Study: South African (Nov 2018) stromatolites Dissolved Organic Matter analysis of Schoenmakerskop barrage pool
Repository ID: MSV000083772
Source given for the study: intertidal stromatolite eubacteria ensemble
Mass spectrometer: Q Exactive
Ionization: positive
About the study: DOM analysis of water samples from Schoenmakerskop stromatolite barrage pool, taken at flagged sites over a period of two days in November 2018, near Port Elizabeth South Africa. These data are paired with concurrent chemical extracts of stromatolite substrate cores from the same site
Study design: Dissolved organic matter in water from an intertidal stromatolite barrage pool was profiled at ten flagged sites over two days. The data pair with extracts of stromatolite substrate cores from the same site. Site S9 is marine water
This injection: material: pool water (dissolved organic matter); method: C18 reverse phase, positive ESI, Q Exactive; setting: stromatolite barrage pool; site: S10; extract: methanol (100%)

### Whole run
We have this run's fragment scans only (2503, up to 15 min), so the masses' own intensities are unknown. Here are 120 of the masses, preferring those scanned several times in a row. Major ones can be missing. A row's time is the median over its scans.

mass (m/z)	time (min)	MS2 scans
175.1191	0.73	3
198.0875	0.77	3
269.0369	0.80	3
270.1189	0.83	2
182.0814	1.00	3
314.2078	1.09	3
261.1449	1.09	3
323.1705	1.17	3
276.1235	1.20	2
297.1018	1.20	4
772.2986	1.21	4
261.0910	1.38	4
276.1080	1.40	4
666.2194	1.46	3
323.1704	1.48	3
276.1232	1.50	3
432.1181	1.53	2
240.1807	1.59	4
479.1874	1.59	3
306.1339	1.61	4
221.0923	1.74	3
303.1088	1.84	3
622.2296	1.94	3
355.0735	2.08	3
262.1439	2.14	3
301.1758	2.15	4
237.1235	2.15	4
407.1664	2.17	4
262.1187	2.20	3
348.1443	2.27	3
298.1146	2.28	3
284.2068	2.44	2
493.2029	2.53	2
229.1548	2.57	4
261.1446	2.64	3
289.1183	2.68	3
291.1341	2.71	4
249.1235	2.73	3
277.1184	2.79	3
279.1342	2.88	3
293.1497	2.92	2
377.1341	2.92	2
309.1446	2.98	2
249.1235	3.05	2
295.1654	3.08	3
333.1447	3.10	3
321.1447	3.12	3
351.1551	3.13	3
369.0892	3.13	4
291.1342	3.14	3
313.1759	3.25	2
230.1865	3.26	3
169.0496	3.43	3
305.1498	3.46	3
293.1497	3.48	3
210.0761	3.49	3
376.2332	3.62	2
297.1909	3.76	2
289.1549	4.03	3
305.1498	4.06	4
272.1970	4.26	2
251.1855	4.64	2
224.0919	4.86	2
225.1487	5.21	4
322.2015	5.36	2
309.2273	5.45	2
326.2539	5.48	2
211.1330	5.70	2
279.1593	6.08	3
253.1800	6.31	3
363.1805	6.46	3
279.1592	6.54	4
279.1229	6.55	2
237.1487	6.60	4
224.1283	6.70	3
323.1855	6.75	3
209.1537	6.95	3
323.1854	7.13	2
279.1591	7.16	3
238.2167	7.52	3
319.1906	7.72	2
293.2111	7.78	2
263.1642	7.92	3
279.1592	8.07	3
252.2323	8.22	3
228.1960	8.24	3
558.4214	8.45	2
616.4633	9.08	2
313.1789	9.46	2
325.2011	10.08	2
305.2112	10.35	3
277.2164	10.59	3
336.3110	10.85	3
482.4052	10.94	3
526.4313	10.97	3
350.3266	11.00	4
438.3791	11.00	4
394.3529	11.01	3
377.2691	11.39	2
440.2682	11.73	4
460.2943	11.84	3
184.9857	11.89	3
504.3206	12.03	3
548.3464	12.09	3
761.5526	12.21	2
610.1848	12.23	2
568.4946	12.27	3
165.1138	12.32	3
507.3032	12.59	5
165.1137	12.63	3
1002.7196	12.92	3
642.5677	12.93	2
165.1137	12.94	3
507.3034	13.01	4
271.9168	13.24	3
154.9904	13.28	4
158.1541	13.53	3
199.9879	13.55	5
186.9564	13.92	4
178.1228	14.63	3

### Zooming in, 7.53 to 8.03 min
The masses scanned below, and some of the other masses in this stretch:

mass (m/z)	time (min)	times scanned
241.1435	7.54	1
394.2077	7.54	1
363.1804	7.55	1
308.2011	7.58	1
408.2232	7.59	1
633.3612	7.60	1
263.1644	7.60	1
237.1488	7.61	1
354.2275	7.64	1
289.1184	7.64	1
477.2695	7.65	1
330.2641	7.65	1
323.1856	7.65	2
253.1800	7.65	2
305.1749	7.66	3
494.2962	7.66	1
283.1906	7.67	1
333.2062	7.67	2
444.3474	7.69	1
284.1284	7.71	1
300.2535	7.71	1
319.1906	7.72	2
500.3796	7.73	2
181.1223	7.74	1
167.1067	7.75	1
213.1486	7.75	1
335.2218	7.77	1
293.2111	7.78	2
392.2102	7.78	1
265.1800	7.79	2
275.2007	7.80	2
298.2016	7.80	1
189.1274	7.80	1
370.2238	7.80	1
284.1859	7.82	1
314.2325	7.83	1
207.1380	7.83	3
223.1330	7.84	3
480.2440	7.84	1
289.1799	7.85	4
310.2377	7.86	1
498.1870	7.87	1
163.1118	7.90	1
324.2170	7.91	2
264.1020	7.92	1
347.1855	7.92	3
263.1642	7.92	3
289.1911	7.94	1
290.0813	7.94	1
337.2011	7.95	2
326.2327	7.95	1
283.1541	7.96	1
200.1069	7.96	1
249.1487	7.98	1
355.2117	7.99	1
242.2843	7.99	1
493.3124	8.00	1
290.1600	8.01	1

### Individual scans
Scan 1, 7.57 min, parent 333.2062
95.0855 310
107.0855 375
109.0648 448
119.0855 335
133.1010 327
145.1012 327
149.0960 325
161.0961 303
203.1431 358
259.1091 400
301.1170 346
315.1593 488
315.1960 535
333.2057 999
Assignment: Composition C20H29O4+; not identified further. (p = 1.00).
Fragment ions:
- 333.2057 C20H29O4+ (precursor)
- 315.1960 C20H27O3+ loss of H2O
- 203.1431 C14H19O+
- 161.0961 C11H13O+
- 149.0960 C10H13O+
- 145.1012 C11H13+
- 133.1010 C10H13+
- 119.0855 C9H11+
- 109.0648 C7H9O+
- 107.0855 C8H11+
- 95.0855 C7H11+

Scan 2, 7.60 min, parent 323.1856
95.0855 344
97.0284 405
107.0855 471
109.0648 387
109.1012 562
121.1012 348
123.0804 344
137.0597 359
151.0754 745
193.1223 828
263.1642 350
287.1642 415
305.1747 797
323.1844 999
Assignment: Composition C18H27O5+; not identified further. (p = 1.00).
Fragment ions:
- 323.1844 C18H27O5+ (precursor)
- 305.1747 C18H25O4+ loss of H2O
- 287.1642 C18H23O3+ loss of 2 H2O
- 263.1642 C16H23O3+ loss of C2H4O2
- 193.1223 C12H17O2+
- 151.0754 C9H11O2+
- 137.0597 C8H9O2+
- 123.0804 C8H11O+
- 109.1012 C8H13+
- 109.0648 C7H9O+
- 107.0855 C8H11+
- 97.0284 C5H5O2+
- 95.0855 C7H11+

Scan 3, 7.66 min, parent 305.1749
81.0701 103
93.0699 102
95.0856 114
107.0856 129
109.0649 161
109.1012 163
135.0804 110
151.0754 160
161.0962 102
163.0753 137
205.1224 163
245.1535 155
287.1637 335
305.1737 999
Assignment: Composition C18H25O4+; not identified further. (p = 1.00).
Fragment ions:
- 305.1737 C18H25O4+ (precursor)
- 287.1637 C18H23O3+ loss of H2O
- 245.1535 C16H21O2+ loss of C2H4O2
- 205.1224 C13H17O2+
- 163.0753 C10H11O2+
- 161.0962 C11H13O+
- 151.0754 C9H11O2+
- 135.0804 C9H11O+
- 109.1012 C8H13+
- 109.0649 C7H9O+
- 107.0856 C8H11+
- 95.0856 C7H11+
- 93.0699 C7H9+
- 81.0701 C6H9+

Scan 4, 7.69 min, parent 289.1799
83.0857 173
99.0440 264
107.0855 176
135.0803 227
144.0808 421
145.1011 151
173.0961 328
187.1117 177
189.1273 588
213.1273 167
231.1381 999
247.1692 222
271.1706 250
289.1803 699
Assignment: Composition C18H25O3+; not identified further. (p = 0.99).
Fragment ions:
- 289.1803 C18H25O3+ (precursor)
- 247.1692 C16H23O2+ loss of C2H2O
- 231.1381 C15H19O2+ loss of C3H6O
- 213.1273 C15H17O+ loss of C3H8O2
- 189.1273 C13H17O+
- 187.1117 C13H15O+
- 173.0961 C12H13O+
- 145.1011 C11H13+
- 135.0803 C9H11O+
- 107.0855 C8H11+
- 99.0440 C5H7O2+
- 83.0857 C6H11+

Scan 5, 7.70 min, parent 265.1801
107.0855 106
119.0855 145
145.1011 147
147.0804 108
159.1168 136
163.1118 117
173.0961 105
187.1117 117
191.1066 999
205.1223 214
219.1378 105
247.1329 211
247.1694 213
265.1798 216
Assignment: Composition C16H25O3+; not identified further. (p = 1.00).
Fragment ions:
- 265.1798 C16H25O3+ (precursor)
- 247.1694 C16H23O2+ loss of H2O
- 219.1378 C14H19O2+ loss of C2H6O
- 205.1223 C13H17O2+ loss of C3H8O
- 191.1066 C12H15O2+ loss of C4H10O
- 187.1117 C13H15O+
- 163.1118 C11H15O+
- 159.1168 C12H15+
- 147.0804 C10H11O+
- 145.1011 C11H13+
- 119.0855 C9H11+
- 107.0855 C8H11+

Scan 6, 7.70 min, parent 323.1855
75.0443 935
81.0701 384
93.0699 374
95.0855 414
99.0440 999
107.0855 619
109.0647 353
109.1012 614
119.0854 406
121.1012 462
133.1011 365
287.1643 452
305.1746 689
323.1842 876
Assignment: C18H27O5+; most likely C18H26O5 as [M+H]+. No structure assigned. (p = 0.80).
Fragment ions:
- 323.1842 C18H27O5+ (precursor)
- 305.1746 C18H25O4+ loss of H2O
- 287.1643 C18H23O3+ loss of 2 H2O
- 133.1011 C10H13+
- 119.0854 C9H11+
- 109.1012 C8H13+
- 109.0647 C7H9O+
- 107.0855 C8H11+
- 99.0440 C5H7O2+
- 95.0855 C7H11+
- 93.0699 C7H9+
- 81.0701 C6H9+
- 75.0443 C3H7O2+

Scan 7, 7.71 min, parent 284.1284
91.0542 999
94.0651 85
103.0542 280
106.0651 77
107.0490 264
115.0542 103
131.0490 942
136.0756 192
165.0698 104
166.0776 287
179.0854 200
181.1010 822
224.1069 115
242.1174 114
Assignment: C17H18NO3+; most likely C17H17NO3 as [M+H]+. No structure assigned. (p = 0.94).
Fragment ions:
- 242.1174 C15H16NO2+ loss of C2H2O
- 224.1069 C15H14NO+ loss of C2H4O2
- 181.1010 C14H13+
- 179.0854 C14H11+
- 166.0776 C13H10+•
- 165.0698 C13H9+
- 136.0756 C8H10NO+
- 131.0490 C9H7O+
- 115.0542 C9H7+
- 107.0490 C7H7O+
- 106.0651 C7H8N+
- 103.0542 C8H7+
- 94.0651 C6H8N+
- 91.0542 C7H7+

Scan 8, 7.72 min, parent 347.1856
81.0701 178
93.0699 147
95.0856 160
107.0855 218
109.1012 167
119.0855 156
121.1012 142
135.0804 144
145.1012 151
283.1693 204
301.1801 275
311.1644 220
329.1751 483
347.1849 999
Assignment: Composition C20H27O5+; not identified further. (p = 1.00).
Fragment ions:
- 347.1849 C20H27O5+ (precursor)
- 329.1751 C20H25O4+ loss of H2O
- 311.1644 C20H23O3+ loss of 2 H2O
- 301.1801 C19H25O3+ loss of CH2O2
- 283.1693 C19H23O2+ loss of CH2O2 + H2O
- 145.1012 C11H13+
- 135.0804 C9H11O+
- 119.0855 C9H11+
- 109.1012 C8H13+
- 107.0855 C8H11+
- 95.0856 C7H11+
- 93.0699 C7H9+
- 81.0701 C6H9+

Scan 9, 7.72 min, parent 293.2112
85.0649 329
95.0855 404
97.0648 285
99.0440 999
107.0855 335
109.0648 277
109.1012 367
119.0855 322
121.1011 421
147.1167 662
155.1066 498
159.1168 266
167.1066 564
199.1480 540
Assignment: Composition C18H29O3+; not identified further. (p = 1.00).
Fragment ions:
- 199.1480 C15H19+
- 167.1066 C10H15O2+
- 159.1168 C12H15+
- 155.1066 C9H15O2+
- 147.1167 C11H15+
- 119.0855 C9H11+
- 109.1012 C8H13+
- 109.0648 C7H9O+
- 107.0855 C8H11+
- 99.0440 C5H7O2+
- 97.0648 C6H9O+
- 95.0855 C7H11+
- 85.0649 C5H9O+

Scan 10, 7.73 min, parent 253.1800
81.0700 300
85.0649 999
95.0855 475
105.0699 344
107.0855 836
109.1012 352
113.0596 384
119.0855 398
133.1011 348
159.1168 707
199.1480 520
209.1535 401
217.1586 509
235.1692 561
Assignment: Composition C15H25O3+; not identified further. (p = 1.00).
Fragment ions:
- 235.1692 C15H23O2+ loss of H2O
- 217.1586 C15H21O+ loss of 2 H2O
- 209.1535 C13H21O2+ loss of C2H4O
- 199.1480 C15H19+ loss of 3 H2O
- 159.1168 C12H15+
- 133.1011 C10H13+
- 119.0855 C9H11+
- 113.0596 C6H9O2+
- 109.1012 C8H13+
- 107.0855 C8H11+
- 105.0699 C8H9+
- 95.0855 C7H11+
- 85.0649 C5H9O+
- 81.0700 C6H9+

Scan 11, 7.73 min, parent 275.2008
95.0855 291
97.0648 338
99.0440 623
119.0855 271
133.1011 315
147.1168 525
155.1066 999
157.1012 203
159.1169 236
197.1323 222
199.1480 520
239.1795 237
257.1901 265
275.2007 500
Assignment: Composition C18H27O2+; not identified further. (p = 1.00).
Fragment ions:
- 275.2007 C18H27O2+ (precursor)
- 257.1901 C18H25O+ loss of H2O
- 239.1795 C18H23+ loss of 2 H2O
- 199.1480 C15H19+ loss of C3H8O2
- 197.1323 C15H17+
- 159.1169 C12H15+
- 157.1012 C12H13+
- 155.1066 C9H15O2+
- 147.1168 C11H15+
- 133.1011 C10H13+
- 119.0855 C9H11+
- 99.0440 C5H7O2+
- 97.0648 C6H9O+
- 95.0855 C7H11+

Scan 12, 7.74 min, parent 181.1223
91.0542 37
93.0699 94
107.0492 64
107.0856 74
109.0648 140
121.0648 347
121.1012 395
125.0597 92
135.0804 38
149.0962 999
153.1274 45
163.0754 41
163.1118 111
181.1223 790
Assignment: Composition C11H17O2+; not identified further. (p = 1.00).
Fragment ions:
- 181.1223 C11H17O2+ (precursor)
- 163.1118 C11H15O+ loss of H2O
- 153.1274 C10H17O+ loss of CO
- 149.0962 C10H13O+ loss of CH4O
- 125.0597 C7H9O2+ loss of C4H8
- 121.0648 C8H9O+ loss of C3H8O
- 109.0648 C7H9O+ loss of C4H8O
- 107.0856 C8H11+ loss of C3H6O2
- 107.0492 C7H7O+ loss of C4H10O
- 93.0699 C7H9+ loss of C4H8O2

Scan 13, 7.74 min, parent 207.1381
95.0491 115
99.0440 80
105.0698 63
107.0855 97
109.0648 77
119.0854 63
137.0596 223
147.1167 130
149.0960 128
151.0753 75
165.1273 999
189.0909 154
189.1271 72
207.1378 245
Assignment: Composition C13H19O2+; not identified further. (p = 1.00).
Fragment ions:
- 207.1378 C13H19O2+ (precursor)
- 189.1271 C13H17O+ loss of H2O
- 165.1273 C11H17O+ loss of C2H2O
- 151.0753 C9H11O2+ loss of C4H8
- 149.0960 C10H13O+ loss of C3H6O
- 147.1167 C11H15+ loss of C2H4O2
- 137.0596 C8H9O2+ loss of C5H10
- 119.0854 C9H11+ loss of C4H8O2
- 109.0648 C7H9O+ loss of C6H10O
- 107.0855 C8H11+
- 105.0698 C8H9+
- 99.0440 C5H7O2+
- 95.0491 C6H7O+

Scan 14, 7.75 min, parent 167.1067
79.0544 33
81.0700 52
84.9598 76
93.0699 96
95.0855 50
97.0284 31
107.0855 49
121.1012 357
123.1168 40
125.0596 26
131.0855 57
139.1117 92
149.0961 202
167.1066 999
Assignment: Composition C10H15O2+; not identified further. (p = 1.00).
Fragment ions:
- 167.1066 C10H15O2+ (precursor)
- 149.0961 C10H13O+ loss of H2O
- 139.1117 C9H15O+ loss of CO
- 131.0855 C10H11+ loss of 2 H2O
- 125.0596 C7H9O2+ loss of C3H6
- 123.1168 C9H15+ loss of CO2
- 107.0855 C8H11+ loss of C2H4O2
- 97.0284 C5H5O2+ loss of C5H10
- 95.0855 C7H11+ loss of C3H4O2
- 93.0699 C7H9+ loss of C3H6O2
- 81.0700 C6H9+ loss of C4H6O2
- 79.0544 C6H7+ loss of C4H8O2

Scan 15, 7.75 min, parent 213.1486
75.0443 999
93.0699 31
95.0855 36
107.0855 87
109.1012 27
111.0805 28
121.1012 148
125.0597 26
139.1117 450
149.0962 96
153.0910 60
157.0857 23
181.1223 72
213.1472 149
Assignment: Composition C12H21O3+; not identified further. (p = 1.00).
Fragment ions:
- 213.1472 C12H21O3+ (precursor)
- 181.1223 C11H17O2+ loss of CH4O
- 153.0910 C9H13O2+ loss of C3H8O
- 149.0962 C10H13O+
- 139.1117 C9H15O+ loss of C3H6O2
- 107.0855 C8H11+
- 75.0443 C3H7O2+

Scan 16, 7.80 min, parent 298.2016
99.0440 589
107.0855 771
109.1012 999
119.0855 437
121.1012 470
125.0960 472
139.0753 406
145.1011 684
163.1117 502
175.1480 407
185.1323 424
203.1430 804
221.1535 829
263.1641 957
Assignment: Composition C16H28NO4+; not identified further. (p = 1.00).
Fragment ions:
- 263.1641 C16H23O3+ loss of H2O + NH3
- 221.1535 C14H21O2+ loss of C2H7NO2
- 203.1430 C14H19O+
- 185.1323 C14H17+
- 175.1480 C13H19+
- 163.1117 C11H15O+
- 145.1011 C11H13+
- 139.0753 C8H11O2+
- 125.0960 C8H13O+
- 119.0855 C9H11+
- 109.1012 C8H13+
- 107.0855 C8H11+
- 99.0440 C5H7O2+

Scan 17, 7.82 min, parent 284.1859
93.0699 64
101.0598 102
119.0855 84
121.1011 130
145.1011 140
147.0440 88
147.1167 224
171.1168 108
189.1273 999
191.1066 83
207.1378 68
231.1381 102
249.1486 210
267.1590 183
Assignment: C15H26NO4+; most likely C15H22O4 as [M+NH4]+. No structure assigned. (p = 0.95).
Fragment ions:
- 267.1590 C15H23O4+ loss of NH3
- 249.1486 C15H21O3+ loss of H2O + NH3
- 231.1381 C15H19O2+ loss of 2 H2O + NH3
- 207.1378 C13H19O2+ loss of C2H7NO2
- 191.1066 C12H15O2+
- 189.1273 C13H17O+
- 171.1168 C13H15+
- 147.1167 C11H15+
- 147.0440 C9H7O2+
- 145.1011 C11H13+
- 119.0855 C9H11+
- 101.0598 C5H9O2+
- 93.0699 C7H9+

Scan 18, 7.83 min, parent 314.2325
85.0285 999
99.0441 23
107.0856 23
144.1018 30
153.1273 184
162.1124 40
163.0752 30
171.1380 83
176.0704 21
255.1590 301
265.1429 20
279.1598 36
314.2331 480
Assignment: [M+H]+ of CAR 10:1, C17H31NO4 (rule-based lipid annotation).
Fragment ions:
- 314.2331 C17H32NO4+ (precursor)
- 255.1590 C14H23O4+ loss of C3H9N
- 171.1380 C10H19O2+
- 153.1273 C10H17O+
- 85.0285 C4H5O2+

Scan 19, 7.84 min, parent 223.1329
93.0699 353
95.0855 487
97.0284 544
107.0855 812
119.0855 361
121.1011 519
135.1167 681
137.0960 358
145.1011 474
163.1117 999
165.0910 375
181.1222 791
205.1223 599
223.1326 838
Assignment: Composition C13H19O3+; not identified further. (p = 1.00).
Fragment ions:
- 223.1326 C13H19O3+ (precursor)
- 205.1223 C13H17O2+ loss of H2O
- 181.1222 C11H17O2+ loss of C2H2O
- 165.0910 C10H13O2+ loss of C3H6O
- 163.1117 C11H15O+ loss of C2H4O2
- 145.1011 C11H13+ loss of C2H6O3
- 137.0960 C9H13O+ loss of C4H6O2
- 135.1167 C10H15+ loss of C3H4O3
- 119.0855 C9H11+
- 107.0855 C8H11+
- 97.0284 C5H5O2+
- 95.0855 C7H11+
- 93.0699 C7H9+

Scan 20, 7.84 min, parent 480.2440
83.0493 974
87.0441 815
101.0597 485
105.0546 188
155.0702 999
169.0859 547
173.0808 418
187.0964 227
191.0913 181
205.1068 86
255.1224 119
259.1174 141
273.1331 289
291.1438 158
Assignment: C21H38NO11+; most likely C21H34O11 as [M+NH4]+. No structure assigned. (p = 1.00). Likely class: Carboxylic acids and derivatives.
Fragment ions:
- 291.1438 C13H23O7+
- 273.1331 C13H21O6+
- 259.1174 C12H19O6+
- 255.1224 C13H19O5+
- 205.1068 C9H17O5+
- 191.0913 C8H15O5+
- 187.0964 C9H15O4+
- 173.0808 C8H13O4+
- 169.0859 C9H13O3+
- 155.0702 C8H11O3+
- 105.0546 C4H9O3+
- 101.0597 C5H9O2+
- 87.0441 C4H7O2+
- 83.0493 C5H7O+

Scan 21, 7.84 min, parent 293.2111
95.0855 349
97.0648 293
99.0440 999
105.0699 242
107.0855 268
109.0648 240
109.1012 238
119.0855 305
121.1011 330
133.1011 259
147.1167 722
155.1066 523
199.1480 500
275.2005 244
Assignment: Composition C18H29O3+; not identified further. (p = 1.00).
Fragment ions:
- 275.2005 C18H27O2+ loss of H2O
- 199.1480 C15H19+
- 155.1066 C9H15O2+
- 147.1167 C11H15+
- 133.1011 C10H13+
- 119.0855 C9H11+
- 109.1012 C8H13+
- 109.0648 C7H9O+
- 107.0855 C8H11+
- 105.0699 C8H9+
- 99.0440 C5H7O2+
- 97.0648 C6H9O+
- 95.0855 C7H11+

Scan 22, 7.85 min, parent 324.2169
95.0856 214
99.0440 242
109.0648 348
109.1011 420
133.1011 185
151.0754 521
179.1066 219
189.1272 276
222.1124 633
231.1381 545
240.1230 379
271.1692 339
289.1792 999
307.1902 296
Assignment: Composition C18H30NO4+; not identified further. (p = 1.00).
Fragment ions:
- 307.1902 C18H27O4+ loss of NH3
- 289.1792 C18H25O3+ loss of H2O + NH3
- 271.1692 C18H23O2+ loss of 2 H2O + NH3
- 240.1230 C12H18NO4+ loss of C6H12
- 231.1381 C15H19O2+
- 222.1124 C12H16NO3+
- 189.1272 C13H17O+
- 179.1066 C11H15O2+
- 151.0754 C9H11O2+
- 133.1011 C10H13+
- 109.1011 C8H13+
- 109.0648 C7H9O+
- 99.0440 C5H7O2+
- 95.0856 C7H11+

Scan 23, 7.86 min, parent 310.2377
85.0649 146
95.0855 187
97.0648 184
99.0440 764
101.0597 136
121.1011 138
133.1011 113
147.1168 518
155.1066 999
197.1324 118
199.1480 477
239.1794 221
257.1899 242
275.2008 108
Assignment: Composition C18H32NO3+; not identified further. (p = 1.00).
Fragment ions:
- 275.2008 C18H27O2+ loss of H2O + NH3
- 257.1899 C18H25O+ loss of 2 H2O + NH3
- 239.1794 C18H23+
- 199.1480 C15H19+
- 197.1324 C15H17+
- 155.1066 C9H15O2+
- 147.1168 C11H15+
- 133.1011 C10H13+
- 101.0597 C5H9O2+
- 99.0440 C5H7O2+
- 97.0648 C6H9O+
- 95.0855 C7H11+
- 85.0649 C5H9O+

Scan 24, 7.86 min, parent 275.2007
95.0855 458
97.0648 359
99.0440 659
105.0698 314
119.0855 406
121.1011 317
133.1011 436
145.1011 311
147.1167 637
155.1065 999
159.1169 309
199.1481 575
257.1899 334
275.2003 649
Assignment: Composition C18H27O2+; not identified further. (p = 1.00).
Fragment ions:
- 275.2003 C18H27O2+ (precursor)
- 257.1899 C18H25O+ loss of H2O
- 199.1481 C15H19+ loss of C3H8O2
- 159.1169 C12H15+
- 155.1065 C9H15O2+
- 147.1167 C11H15+
- 145.1011 C11H13+
- 133.1011 C10H13+
- 119.0855 C9H11+
- 105.0698 C8H9+
- 99.0440 C5H7O2+
- 97.0648 C6H9O+
- 95.0855 C7H11+

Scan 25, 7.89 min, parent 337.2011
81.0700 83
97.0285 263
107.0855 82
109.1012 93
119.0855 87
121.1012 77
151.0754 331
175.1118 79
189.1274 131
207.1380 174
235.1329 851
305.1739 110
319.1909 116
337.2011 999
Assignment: Composition C19H29O5+; not identified further. (p = 1.00).
Fragment ions:
- 337.2011 C19H29O5+ (precursor)
- 319.1909 C19H27O4+ loss of H2O
- 305.1739 C18H25O4+ loss of CH4O
- 235.1329 C14H19O3+
- 207.1380 C13H19O2+
- 189.1274 C13H17O+
- 175.1118 C12H15O+
- 151.0754 C9H11O2+
- 119.0855 C9H11+
- 109.1012 C8H13+
- 107.0855 C8H11+
- 97.0285 C5H5O2+
- 81.0700 C6H9+

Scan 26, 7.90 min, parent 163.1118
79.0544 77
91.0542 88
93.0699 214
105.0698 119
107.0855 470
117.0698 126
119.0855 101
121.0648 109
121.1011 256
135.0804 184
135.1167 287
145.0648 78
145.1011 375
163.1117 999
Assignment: Composition C11H15O+; not identified further. (p = 1.00).
Fragment ions:
- 163.1117 C11H15O+ (precursor)
- 145.1011 C11H13+ loss of H2O
- 135.1167 C10H15+ loss of CO
- 135.0804 C9H11O+ loss of C2H4
- 121.0648 C8H9O+ loss of C3H6
- 119.0855 C9H11+ loss of C2H4O
- 117.0698 C9H9+ loss of C2H6O
- 107.0855 C8H11+ loss of C3H4O
- 105.0698 C8H9+ loss of C3H6O
- 93.0699 C7H9+ loss of C4H6O
- 91.0542 C7H7+ loss of C4H8O
- 79.0544 C6H7+ loss of C5H8O

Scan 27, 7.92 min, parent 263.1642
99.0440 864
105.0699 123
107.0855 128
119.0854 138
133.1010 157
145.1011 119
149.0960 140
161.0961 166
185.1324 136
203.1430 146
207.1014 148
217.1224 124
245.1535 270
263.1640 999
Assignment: Composition C16H23O3+; not identified further. (p = 1.00).
Fragment ions:
- 263.1640 C16H23O3+ (precursor)
- 245.1535 C16H21O2+ loss of H2O
- 217.1224 C14H17O2+ loss of C2H6O
- 207.1014 C12H15O3+ loss of C4H8
- 203.1430 C14H19O+ loss of C2H4O2
- 185.1324 C14H17+ loss of C2H6O3
- 161.0961 C11H13O+
- 149.0960 C10H13O+
- 145.1011 C11H13+
- 133.1010 C10H13+
- 119.0854 C9H11+
- 107.0855 C8H11+
- 105.0699 C8H9+
- 99.0440 C5H7O2+

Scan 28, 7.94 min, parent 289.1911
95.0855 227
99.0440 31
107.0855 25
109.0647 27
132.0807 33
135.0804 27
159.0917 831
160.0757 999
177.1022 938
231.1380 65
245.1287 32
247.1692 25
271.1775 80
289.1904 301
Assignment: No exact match. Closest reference: Trp-C7:0, CCCCCCC(=O)NC(Cc1c[nH]c2ccccc12)C(=O)O ([M+H]+ 317.1860), shifted by -27.9949 (-CO). Ion C17H25N2O2+, neutral C17H24N2O2. The link is tentative.
Fragment ions:
- 289.1904 C17H25N2O2+ (precursor)
- 177.1022 C10H13N2O+
- 160.0757 C10H10NO+
- 159.0917 C10H11N2+
- 132.0807 C9H10N+
- 95.0855 C7H11+

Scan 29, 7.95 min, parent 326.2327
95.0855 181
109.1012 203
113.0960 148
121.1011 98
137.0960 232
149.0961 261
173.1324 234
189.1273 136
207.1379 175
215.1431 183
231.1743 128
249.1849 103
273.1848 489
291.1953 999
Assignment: Composition C18H32NO4+; not identified further. (p = 1.00).
Fragment ions:
- 291.1953 C18H27O3+ loss of H2O + NH3
- 273.1848 C18H25O2+ loss of 2 H2O + NH3
- 249.1849 C16H25O2+ loss of C2H7NO2
- 231.1743 C16H23O+
- 215.1431 C15H19O+
- 207.1379 C13H19O2+
- 173.1324 C13H17+
- 149.0961 C10H13O+
- 137.0960 C9H13O+
- 113.0960 C7H13O+
- 109.1012 C8H13+
- 95.0855 C7H11+

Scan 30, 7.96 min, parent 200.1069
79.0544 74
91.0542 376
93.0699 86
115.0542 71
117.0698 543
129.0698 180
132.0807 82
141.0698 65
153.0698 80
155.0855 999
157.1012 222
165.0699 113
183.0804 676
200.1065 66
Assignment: Composition C13H14NO+; not identified further. (p = 1.00).
Fragment ions:
- 200.1065 C13H14NO+ (precursor)
- 183.0804 C13H11O+ loss of NH3
- 165.0699 C13H9+ loss of H2O + NH3
- 157.1012 C12H13+ loss of HNCO
- 155.0855 C12H11+ loss of CH3NO
- 153.0698 C12H9+ loss of CH5NO
- 141.0698 C11H9+ loss of C2H5NO
- 132.0807 C9H10N+ loss of C4H4O
- 129.0698 C10H9+ loss of C3H5NO
- 117.0698 C9H9+ loss of C4H5NO
- 115.0542 C9H7+ loss of C4H7NO
- 93.0699 C7H9+
- 91.0542 C7H7+
- 79.0544 C6H7+

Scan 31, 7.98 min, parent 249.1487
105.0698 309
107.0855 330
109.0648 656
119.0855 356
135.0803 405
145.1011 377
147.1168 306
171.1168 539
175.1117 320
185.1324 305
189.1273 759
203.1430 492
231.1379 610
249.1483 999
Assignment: Composition C15H21O3+; not identified further. (p = 1.00).
Fragment ions:
- 249.1483 C15H21O3+ (precursor)
- 231.1379 C15H19O2+ loss of H2O
- 203.1430 C14H19O+ loss of CH2O2
- 189.1273 C13H17O+ loss of C2H4O2
- 185.1324 C14H17+ loss of CH2O2 + H2O
- 175.1117 C12H15O+ loss of C3H6O2
- 171.1168 C13H15+ loss of C2H6O3
- 147.1168 C11H15+
- 145.1011 C11H13+
- 135.0803 C9H11O+
- 119.0855 C9H11+
- 109.0648 C7H9O+
- 107.0855 C8H11+
- 105.0698 C8H9+

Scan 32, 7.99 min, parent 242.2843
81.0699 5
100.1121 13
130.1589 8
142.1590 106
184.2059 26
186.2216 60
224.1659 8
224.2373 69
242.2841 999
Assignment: Tetrabutylammonium, CCCC[N+](CCCC)(CCCC)CCCC; C16H36N, [M]+. No standard was run. (p = 0.92). Likely class: Organonitrogen compounds.
Possible structures for C16H36N [M]+ (probability):
- Tetrabutylammonium, CCCC[N+](CCCC)(CCCC)CCCC 0.92
- not listed 0.08
Fragment ions:
- 242.2841 C16H36N+ (precursor)
- 186.2216 C12H28N+ loss of C4H8
- 184.2059 C12H26N+ loss of C4H10
- 142.1590 C9H20N+
- 130.1589 C8H20N+
- 100.1121 C6H14N+

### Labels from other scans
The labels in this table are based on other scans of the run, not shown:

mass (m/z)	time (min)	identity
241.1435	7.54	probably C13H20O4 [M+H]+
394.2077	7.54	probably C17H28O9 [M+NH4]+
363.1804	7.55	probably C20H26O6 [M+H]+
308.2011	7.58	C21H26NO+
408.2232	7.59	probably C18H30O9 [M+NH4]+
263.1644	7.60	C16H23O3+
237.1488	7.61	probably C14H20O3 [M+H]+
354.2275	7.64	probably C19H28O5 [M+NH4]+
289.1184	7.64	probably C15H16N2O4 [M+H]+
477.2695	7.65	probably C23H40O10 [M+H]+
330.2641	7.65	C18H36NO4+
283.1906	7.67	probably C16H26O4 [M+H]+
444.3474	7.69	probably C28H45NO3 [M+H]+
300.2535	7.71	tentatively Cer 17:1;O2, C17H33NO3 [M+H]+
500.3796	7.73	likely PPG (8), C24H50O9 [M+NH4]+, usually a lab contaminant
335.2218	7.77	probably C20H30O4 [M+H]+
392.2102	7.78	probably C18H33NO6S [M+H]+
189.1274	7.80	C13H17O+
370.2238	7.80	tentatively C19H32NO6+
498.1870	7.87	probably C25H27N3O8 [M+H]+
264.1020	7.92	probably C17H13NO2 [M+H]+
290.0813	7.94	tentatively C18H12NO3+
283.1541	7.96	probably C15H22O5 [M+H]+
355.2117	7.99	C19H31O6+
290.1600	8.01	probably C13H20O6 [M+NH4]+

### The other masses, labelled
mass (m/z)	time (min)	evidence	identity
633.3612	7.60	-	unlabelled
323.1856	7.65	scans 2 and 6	probably C18H26O5 [M+H]+
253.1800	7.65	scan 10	C15H25O3+
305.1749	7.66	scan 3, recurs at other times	C18H25O4+ (perhaps background, or a peak's tail)
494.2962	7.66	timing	probably [M+NH4]+ of the molecule that gives 477.2695 (C23H40O10)
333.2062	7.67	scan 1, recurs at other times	C20H29O4+ (perhaps background, or a peak's tail)
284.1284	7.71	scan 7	probably C17H17NO3 [M+H]+
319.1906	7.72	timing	probably [M+H-H2O]+ of the molecule that gives 354.2275 (C19H28O5)
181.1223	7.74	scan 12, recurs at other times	C11H17O2+ (perhaps background, or a peak's tail)
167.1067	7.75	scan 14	C10H15O2+
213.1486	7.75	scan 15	C12H21O3+
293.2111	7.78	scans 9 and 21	C18H29O3+
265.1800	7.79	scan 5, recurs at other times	C16H25O3+ (perhaps background, or a peak's tail)
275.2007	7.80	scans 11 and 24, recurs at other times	C18H27O2+ (perhaps background, or a peak's tail)
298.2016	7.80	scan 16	C16H28NO4+
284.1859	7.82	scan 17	probably C15H22O4 [M+NH4]+
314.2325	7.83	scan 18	CAR 10:1, C17H31NO4 [M+H]+
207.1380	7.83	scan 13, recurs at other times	C13H19O2+ (perhaps background, or a peak's tail)
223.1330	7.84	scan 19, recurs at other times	C13H19O3+ (perhaps background, or a peak's tail)
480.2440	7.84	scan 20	probably C21H34O11 [M+NH4]+
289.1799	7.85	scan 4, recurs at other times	C18H25O3+ (perhaps background, or a peak's tail)
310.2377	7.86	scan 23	C18H32NO3+
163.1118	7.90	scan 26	C11H15O+
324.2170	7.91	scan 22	C18H30NO4+
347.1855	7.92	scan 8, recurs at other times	C20H27O5+ (perhaps background, or a peak's tail)
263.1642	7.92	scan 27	C16H23O3+
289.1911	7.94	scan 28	probably C17H24N2O2 [M+H]+
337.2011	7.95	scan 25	C19H29O5+
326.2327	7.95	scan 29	C18H32NO4+
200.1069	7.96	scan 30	C13H14NO+
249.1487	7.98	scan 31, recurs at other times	C15H21O3+ (perhaps background, or a peak's tail)
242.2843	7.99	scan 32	Tetrabutylammonium, C16H36N [M]+, usually a lab contaminant
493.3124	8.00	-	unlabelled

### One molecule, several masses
- At 7.64 min, 2 masses probably come from one molecule, C19H28O5: 354.2275 [M+NH4]+ and 319.1906 [M+H-H2O]+.
- At 7.65 min, 2 masses probably come from one molecule, C23H40O10: 477.2695 [M+H]+ and 494.2962 [M+NH4]+.